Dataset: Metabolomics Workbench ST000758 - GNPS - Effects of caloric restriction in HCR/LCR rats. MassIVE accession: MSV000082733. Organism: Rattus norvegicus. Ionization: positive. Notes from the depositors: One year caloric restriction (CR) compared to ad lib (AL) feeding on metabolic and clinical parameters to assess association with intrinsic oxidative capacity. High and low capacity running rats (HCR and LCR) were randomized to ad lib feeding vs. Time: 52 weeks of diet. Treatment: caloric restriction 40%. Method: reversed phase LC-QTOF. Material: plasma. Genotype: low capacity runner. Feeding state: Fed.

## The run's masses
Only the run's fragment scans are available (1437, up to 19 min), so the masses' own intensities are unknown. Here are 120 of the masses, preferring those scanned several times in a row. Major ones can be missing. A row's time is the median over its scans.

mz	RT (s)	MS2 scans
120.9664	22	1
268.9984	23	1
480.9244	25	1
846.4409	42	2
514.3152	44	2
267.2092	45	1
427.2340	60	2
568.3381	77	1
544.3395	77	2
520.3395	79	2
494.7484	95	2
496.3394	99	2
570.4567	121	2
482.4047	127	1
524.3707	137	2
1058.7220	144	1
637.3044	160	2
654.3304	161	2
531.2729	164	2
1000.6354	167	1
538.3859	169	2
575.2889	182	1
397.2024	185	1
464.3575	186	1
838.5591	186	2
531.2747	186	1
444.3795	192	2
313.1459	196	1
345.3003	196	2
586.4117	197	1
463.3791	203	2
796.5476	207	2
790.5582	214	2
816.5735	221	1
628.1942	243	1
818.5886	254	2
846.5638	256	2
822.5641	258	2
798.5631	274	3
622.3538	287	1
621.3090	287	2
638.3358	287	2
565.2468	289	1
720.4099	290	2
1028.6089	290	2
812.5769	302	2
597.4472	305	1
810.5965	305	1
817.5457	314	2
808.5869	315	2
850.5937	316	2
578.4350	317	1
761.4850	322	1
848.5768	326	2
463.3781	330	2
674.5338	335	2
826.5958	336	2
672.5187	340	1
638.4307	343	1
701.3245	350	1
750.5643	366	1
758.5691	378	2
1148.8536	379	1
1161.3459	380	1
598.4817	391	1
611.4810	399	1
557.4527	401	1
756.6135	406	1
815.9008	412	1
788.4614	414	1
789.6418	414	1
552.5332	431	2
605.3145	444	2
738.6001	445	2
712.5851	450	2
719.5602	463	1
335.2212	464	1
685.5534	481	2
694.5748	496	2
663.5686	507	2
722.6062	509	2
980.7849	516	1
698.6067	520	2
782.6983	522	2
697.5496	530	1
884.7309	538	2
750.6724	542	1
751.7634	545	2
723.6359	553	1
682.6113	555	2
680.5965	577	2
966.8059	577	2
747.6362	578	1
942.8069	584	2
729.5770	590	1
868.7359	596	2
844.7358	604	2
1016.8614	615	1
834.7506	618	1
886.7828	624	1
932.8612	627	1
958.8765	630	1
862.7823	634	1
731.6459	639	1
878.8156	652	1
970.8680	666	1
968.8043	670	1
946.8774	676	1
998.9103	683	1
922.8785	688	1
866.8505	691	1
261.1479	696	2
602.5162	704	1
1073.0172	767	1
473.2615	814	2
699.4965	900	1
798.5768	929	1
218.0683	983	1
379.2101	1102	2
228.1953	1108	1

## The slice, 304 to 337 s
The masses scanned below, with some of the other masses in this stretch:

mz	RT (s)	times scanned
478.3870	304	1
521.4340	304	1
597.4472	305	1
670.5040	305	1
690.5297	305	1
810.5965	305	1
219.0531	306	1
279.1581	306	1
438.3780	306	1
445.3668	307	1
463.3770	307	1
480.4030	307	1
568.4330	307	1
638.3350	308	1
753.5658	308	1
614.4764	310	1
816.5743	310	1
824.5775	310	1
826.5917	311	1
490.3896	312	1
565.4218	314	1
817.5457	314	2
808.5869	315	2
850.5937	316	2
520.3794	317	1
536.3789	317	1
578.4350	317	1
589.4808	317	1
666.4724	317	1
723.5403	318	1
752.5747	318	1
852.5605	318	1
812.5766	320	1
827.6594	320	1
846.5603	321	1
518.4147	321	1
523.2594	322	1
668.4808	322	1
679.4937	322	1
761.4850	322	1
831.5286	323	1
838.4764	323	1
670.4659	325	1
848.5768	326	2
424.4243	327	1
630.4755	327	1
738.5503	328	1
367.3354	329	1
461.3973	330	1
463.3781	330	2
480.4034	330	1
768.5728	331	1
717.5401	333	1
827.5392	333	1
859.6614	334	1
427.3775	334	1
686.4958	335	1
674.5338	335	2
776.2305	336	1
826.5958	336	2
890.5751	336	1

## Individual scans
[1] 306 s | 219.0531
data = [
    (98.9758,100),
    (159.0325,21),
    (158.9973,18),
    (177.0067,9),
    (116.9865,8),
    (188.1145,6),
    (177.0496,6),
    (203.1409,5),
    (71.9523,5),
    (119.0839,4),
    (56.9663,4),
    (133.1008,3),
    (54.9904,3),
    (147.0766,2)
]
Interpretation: Likely metal adduct ion. (p = 0.60)

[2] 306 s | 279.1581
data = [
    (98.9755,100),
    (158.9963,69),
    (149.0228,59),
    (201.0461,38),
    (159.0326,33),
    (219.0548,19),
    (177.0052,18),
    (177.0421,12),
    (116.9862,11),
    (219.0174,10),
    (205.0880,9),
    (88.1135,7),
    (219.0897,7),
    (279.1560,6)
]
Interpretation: Probably not a sample metabolite as such: calcium adduct ion, CaC10H27N2O4+. (p = 0.73)

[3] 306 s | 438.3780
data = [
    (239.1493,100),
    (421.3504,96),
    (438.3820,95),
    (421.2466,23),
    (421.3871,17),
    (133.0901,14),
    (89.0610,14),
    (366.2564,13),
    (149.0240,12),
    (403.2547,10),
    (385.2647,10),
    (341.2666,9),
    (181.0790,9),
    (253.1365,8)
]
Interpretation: C23H52NO6+; most likely C23H48O6 as [M+NH4]+. No structure assigned. This scan alone may not settle the call. (p = 0.91).
Ranked candidates for C23H48O6 [M+NH4]+:
2-[2-[2-[2-(2-tridecoxyethoxy)ethoxy]ethoxy]ethoxy]ethanol, CCCCCCCCCCCCCOCCOCCOCCOCCOCCO, p=18%
CCCCCCCCCCCC(C)OCCOCCOCCOCCOCCO (in silico), p=7%
CC(C)CC(C)CCCC(C)CCOCCOCCOCCOCCOCCO, p=3%
something else, p=72%
Annotated peaks:
239.1493: C10H23O6+
421.3504: C23H49O6+
438.3820: C23H52NO6+ (precursor)

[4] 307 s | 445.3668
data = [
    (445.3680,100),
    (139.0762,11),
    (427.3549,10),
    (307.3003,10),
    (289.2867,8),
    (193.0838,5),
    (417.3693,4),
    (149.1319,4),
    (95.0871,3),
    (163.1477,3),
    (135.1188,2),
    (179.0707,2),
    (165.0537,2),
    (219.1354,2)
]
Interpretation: Ion formula probably C29H49O3+. This scan alone may not settle the call. (p = 0.77).
Annotated peaks:
139.0762: C8H11O2+
149.1319: C11H17+
163.1477: C12H19+
165.0537: C9H9O3+
179.0707: C10H11O3+
307.3003: C21H39O+
427.3549: C29H47O2+
445.3680: C29H49O3+ (precursor)

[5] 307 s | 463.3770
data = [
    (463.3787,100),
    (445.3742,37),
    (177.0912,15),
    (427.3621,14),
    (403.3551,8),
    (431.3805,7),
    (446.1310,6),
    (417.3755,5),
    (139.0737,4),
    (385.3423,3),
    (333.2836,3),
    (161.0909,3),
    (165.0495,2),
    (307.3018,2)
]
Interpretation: Composition C29H51O4+; not identified further. This scan alone may not settle the call.

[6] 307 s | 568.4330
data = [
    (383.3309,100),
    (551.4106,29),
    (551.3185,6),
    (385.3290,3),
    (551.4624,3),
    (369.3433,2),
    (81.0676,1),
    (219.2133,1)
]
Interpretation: Precursor loses NH3 to 551.4106. Formula candidates: C36H58NO4+ 0.40.

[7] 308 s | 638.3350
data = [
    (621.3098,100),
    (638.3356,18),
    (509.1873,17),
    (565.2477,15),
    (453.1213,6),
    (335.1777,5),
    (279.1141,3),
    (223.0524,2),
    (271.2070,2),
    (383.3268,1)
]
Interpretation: Ion formula probably C33H54NO7P2+. (p = 0.59).
Ranked candidates for C33H50O7P2 [M+NH4]+:
CC(C)(C)c1ccc(OP2OCC3(CO2)COP(=O)(Oc2ccc(C(C)(C)C)cc2C(C)(C)C)OC3)c(C(C)(C)C)c1, p=39%
something else, p=61%
Annotated peaks:
453.1213: C21H27O7P2+
509.1873: C25H35O7P2+
565.2477: C29H43O7P2+
621.3098: C33H51O7P2+
638.3356: C33H54NO7P2+ (precursor)

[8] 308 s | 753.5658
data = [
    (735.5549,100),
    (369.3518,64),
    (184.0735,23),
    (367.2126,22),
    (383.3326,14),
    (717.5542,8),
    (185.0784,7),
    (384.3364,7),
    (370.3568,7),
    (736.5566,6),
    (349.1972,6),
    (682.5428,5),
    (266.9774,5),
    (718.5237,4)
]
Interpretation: Ion formula probably C47H77O7+. (p = 0.70).
Ranked candidates for C47H76O7 [M+H]+:
CCC=CCC=CCC=CCCCC(=O)OCC1OC(OC2CCC3(C)C(=CCC4C3CCC3(C)C(C(C)CCCC(C)C)CCC43)C2)C(O)C(O)C1O (in silico), p=16%
something else, p=84%
Annotated peaks:
349.1972: C27H25+
367.2126: C20H31O6+
369.3518: C27H45+
383.3326: C27H43O+
735.5549: C47H75O6+

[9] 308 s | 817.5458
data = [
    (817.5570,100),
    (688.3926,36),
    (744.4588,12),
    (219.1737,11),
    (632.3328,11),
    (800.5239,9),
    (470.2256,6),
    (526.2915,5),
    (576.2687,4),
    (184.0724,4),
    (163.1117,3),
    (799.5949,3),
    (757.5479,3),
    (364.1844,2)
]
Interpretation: Ion formula probably C48H73N4O7+. This scan alone may not settle the call. (p = 0.65).
Annotated peaks:
163.1117: C11H15O+
219.1737: C15H23O+
364.1844: C18H26N3O5+
470.2256: C25H32N3O6+
576.2687: C32H38N3O7+
632.3328: C36H46N3O7+
688.3926: C40H54N3O7+
744.4588: C44H62N3O7+
800.5239: C48H70N3O7+
817.5570: C48H73N4O7+ (precursor)

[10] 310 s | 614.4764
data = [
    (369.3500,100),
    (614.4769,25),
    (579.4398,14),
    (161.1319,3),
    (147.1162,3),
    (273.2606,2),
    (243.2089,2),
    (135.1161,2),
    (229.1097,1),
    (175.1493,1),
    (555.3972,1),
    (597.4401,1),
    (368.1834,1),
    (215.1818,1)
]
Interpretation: C38H64NO5+; most likely C38H60O5 as [M+NH4]+. No structure assigned. (p = 0.82).
Annotated peaks:
369.3500: C27H45+
579.4398: C38H59O4+
614.4769: C38H64NO5+ (precursor)

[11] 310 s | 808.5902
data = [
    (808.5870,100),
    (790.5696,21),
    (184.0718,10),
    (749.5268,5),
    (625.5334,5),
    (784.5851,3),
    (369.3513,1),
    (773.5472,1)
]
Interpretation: C46H83NO8P+; most likely C46H82NO8P as [M+H]+. No structure assigned. (p = 0.82). Class: Glycerophospholipids.
Annotated peaks:
369.3513: C27H45+
773.5472: C46H78O7P+
790.5696: C46H81NO7P+
808.5870: C46H83NO8P+ (precursor)

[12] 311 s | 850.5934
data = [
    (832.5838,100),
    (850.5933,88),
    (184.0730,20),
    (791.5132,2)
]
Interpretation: A weak lead: PC 40:6;O, C48H84NO9P, [M+H]+. (p = 0.53).
Annotated peaks:
184.0730: C5H15NO4P+
832.5838: C48H83NO8P+
850.5933: C48H85NO9P+ (precursor)

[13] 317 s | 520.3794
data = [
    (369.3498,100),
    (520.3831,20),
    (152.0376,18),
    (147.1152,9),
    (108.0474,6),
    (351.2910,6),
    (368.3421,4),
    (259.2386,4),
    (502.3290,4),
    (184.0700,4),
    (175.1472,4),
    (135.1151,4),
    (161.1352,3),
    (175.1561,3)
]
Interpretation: Ion formula probably C31H54NO3S+. (p = 0.66).
Annotated peaks:
108.0474: C3H10NOS+
152.0376: C4H10NO3S+
351.2910: C22H39O3+
369.3498: C27H45+
520.3831: C31H54NO3S+ (precursor)

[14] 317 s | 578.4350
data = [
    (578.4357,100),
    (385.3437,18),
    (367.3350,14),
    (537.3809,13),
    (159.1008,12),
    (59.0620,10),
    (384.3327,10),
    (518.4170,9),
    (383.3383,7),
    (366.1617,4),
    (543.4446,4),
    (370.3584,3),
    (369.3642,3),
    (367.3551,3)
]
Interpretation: Precursor loses C2H4O2 to 518.4170.

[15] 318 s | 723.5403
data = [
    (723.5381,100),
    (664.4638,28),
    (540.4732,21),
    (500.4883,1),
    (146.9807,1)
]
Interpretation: A weak lead: SM 34:2;O2, C39H77N2O6P, [M+Na]+. (p = 0.55).
Annotated peaks:
664.4638: C36H68NNaO6P+
723.5381: C39H77N2NaO6P+ (precursor)

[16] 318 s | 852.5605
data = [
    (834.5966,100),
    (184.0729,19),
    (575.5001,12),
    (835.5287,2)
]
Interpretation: Composition C43H83NO13P+; not identified further. This scan alone may not settle the call.

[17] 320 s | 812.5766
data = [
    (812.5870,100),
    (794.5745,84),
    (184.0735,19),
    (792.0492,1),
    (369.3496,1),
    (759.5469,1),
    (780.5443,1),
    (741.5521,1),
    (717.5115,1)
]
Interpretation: C45H83NO9P+; most likely C45H82NO9P as [M+H]+. No structure assigned. This scan alone may not settle the call. (p = 0.81).
Annotated peaks:
184.0735: C5H15NO4P+
794.5745: C45H81NO8P+
812.5870: C45H83NO9P+ (precursor)

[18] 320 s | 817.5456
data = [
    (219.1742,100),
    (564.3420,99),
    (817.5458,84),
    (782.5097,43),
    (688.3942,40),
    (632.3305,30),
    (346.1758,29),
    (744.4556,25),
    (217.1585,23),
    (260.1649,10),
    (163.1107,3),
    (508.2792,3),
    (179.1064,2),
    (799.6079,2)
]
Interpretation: C48H73N4O7+; most likely C48H69N3O7 as [M+NH4]+. No structure assigned. (p = 0.74).
Ranked candidates for C48H69N3O7 [M+NH4]+:
CC(C)(C)c1cc(Cn2c(=O)n(Cc3cc(C(C)(C)C)c(O)c(C(C)(C)C)c3)c(=O)n(C(O)c3cc(C(C)(C)C)c(O)c(C(C)(C)C)c3)c2=O)cc(C(C)(C)C)c1O (in silico), p=12%
CC(C)(C)c1cc(Cn2c(=O)n(Cc3cc(C(C)(C)C)c(O)c(C(C)(C)C)c3)c(=O)n(Cc3cc(C(C)(C)C)c(O)c(C(C)(C)CO)c3)c2=O)cc(C(C)(C)C)c1O (in silico), p=4%
something else, p=84%
Annotated peaks:
217.1585: C15H21O+
219.1742: C15H23O+
260.1649: C16H22NO2+
346.1758: C18H24N3O4+
564.3420: C33H46N3O5+
632.3305: C36H46N3O7+
688.3942: C40H54N3O7+
744.4556: C44H62N3O7+
782.5097: C48H68N3O6+
817.5458: C48H73N4O7+ (precursor)

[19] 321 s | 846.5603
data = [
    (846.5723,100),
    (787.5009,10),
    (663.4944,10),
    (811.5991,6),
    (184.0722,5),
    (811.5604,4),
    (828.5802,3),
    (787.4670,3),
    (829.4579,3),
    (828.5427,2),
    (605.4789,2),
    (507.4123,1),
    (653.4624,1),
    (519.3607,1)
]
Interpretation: Ion formula probably C46H82NNaO9P+.

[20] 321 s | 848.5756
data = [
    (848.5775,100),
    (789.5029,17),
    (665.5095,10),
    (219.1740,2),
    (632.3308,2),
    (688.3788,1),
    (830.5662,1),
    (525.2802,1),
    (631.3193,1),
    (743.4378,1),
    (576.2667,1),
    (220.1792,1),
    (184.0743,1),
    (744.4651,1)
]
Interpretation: Probably PC 38:4;O, C46H84NO9P, as [M+Na]+. (p = 0.84).
Annotated peaks:
219.1740: C15H23O+
789.5029: C43H75NaO9P+
830.5662: C46H82NNaO8P+
848.5775: C46H84NNaO9P+ (precursor)

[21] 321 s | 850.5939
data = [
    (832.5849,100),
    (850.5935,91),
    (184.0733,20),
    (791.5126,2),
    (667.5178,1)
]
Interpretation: A weak lead: PC 40:6;O, C48H84NO9P, [M+H]+. (p = 0.53).
Annotated peaks:
184.0733: C5H15NO4P+
832.5849: C48H83NO8P+
850.5935: C48H85NO9P+ (precursor)

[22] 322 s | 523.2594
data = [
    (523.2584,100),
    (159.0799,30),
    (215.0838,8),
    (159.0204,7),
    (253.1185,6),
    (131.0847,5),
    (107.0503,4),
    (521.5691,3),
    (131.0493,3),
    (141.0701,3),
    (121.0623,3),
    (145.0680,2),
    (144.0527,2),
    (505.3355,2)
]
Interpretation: Small ions: 141.0701 C11H9+, 107.0503 C7H7O+.

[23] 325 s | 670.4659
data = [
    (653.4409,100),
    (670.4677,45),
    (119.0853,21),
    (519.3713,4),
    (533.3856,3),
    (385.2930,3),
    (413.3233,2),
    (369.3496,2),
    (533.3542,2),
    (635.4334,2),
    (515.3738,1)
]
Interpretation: C40H64NO7+; most likely C40H60O7 as [M+NH4]+. No structure assigned. (p = 0.79).
Annotated peaks:
119.0853: C9H11+
653.4409: C40H61O7+
670.4677: C40H64NO7+ (precursor)

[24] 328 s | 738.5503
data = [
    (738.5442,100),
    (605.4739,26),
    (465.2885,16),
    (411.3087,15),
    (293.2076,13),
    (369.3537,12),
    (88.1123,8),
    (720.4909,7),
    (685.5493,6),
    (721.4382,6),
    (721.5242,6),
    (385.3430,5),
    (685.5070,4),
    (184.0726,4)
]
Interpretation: Precursor loses NH3 to 721.5242. Small ions: 88.1123 C5H14N+.

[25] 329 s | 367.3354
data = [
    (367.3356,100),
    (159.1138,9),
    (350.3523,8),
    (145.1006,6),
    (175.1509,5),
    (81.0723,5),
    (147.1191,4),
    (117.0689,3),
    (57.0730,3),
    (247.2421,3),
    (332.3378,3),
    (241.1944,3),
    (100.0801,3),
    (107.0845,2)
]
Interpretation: Composition C27H43+; not identified further.

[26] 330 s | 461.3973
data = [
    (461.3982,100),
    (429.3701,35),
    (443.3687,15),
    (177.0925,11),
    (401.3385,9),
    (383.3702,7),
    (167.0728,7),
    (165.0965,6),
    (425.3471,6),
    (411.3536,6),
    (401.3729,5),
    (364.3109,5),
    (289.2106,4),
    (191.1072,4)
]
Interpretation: Ion formula probably C30H53O3+.

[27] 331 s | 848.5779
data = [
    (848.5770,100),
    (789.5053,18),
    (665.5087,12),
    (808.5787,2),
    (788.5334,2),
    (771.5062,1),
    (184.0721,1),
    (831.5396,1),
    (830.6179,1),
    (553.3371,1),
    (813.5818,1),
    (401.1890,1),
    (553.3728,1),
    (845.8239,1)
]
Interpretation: Probably PC 38:4;O, C46H84NO9P, as [M+Na]+. (p = 0.85).
Annotated peaks:
788.5334: C44H78NaO8P+•
789.5053: C43H75NaO9P+
848.5770: C46H84NNaO9P+ (precursor)

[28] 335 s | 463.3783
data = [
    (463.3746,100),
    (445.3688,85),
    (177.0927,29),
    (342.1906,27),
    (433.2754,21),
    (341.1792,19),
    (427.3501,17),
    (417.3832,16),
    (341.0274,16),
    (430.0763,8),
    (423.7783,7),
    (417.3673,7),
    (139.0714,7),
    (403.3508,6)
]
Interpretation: Ion formula probably C29H51O4+.

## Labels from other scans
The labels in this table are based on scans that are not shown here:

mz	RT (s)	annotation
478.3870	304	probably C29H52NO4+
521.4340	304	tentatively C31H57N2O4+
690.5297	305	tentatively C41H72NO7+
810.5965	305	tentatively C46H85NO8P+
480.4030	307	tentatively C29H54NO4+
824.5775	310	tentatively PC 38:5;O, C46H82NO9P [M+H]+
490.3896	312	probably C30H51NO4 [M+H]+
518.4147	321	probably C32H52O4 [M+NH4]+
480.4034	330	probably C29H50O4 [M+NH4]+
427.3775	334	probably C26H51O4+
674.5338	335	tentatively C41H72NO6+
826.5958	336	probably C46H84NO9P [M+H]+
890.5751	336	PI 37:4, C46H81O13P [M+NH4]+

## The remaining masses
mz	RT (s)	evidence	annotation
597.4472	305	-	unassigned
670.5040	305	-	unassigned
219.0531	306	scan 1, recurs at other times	probably a metal adduct ion (perhaps background, or a peak's tail)
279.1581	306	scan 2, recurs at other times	probably a calcium adduct ion (perhaps background, or a peak's tail)
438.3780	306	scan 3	probably C23H48O6 [M+NH4]+
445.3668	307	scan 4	tentatively C29H49O3+
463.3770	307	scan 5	probably C29H51O4+
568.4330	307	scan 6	unassigned
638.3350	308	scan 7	tentatively C33H54NO7P2+
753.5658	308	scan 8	tentatively C47H77O7+
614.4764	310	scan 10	probably C38H60O5 [M+NH4]+
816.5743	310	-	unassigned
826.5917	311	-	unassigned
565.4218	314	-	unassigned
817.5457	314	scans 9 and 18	probably C48H69N3O7 [M+NH4]+
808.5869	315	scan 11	probably C46H82NO8P [M+H]+
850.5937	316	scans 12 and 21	tentatively PC 40:6;O, C48H84NO9P [M+H]+
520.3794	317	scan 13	tentatively C31H54NO3S+
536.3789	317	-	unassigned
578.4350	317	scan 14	unassigned
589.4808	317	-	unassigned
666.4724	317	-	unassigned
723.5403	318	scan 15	tentatively SM 34:2;O2, C39H77N2O6P [M+Na]+
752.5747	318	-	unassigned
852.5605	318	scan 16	probably C43H83NO13P+
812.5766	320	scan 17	probably C45H82NO9P [M+H]+
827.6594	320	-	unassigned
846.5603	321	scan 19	tentatively C46H82NNaO9P+
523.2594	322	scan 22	unassigned
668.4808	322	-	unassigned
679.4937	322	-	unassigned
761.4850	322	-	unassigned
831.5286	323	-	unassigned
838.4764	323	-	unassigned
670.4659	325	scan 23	probably C40H60O7 [M+NH4]+
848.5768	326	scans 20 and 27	likely PC 38:4;O, C46H84NO9P [M+Na]+
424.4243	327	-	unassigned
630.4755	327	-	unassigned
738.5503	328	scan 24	unassigned
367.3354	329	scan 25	probably C27H43+
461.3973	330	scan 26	tentatively C30H53O3+
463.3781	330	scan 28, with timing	probably [M+H]+ of the molecule that gives 480.4034 (C29H50O4)
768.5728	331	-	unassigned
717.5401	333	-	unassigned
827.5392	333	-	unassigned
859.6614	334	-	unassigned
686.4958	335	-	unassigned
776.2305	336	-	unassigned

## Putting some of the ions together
- At 330 s, 2 masses probably come from one molecule, C29H50O4: 480.4034 [M+NH4]+ and 463.3781 [M+H]+.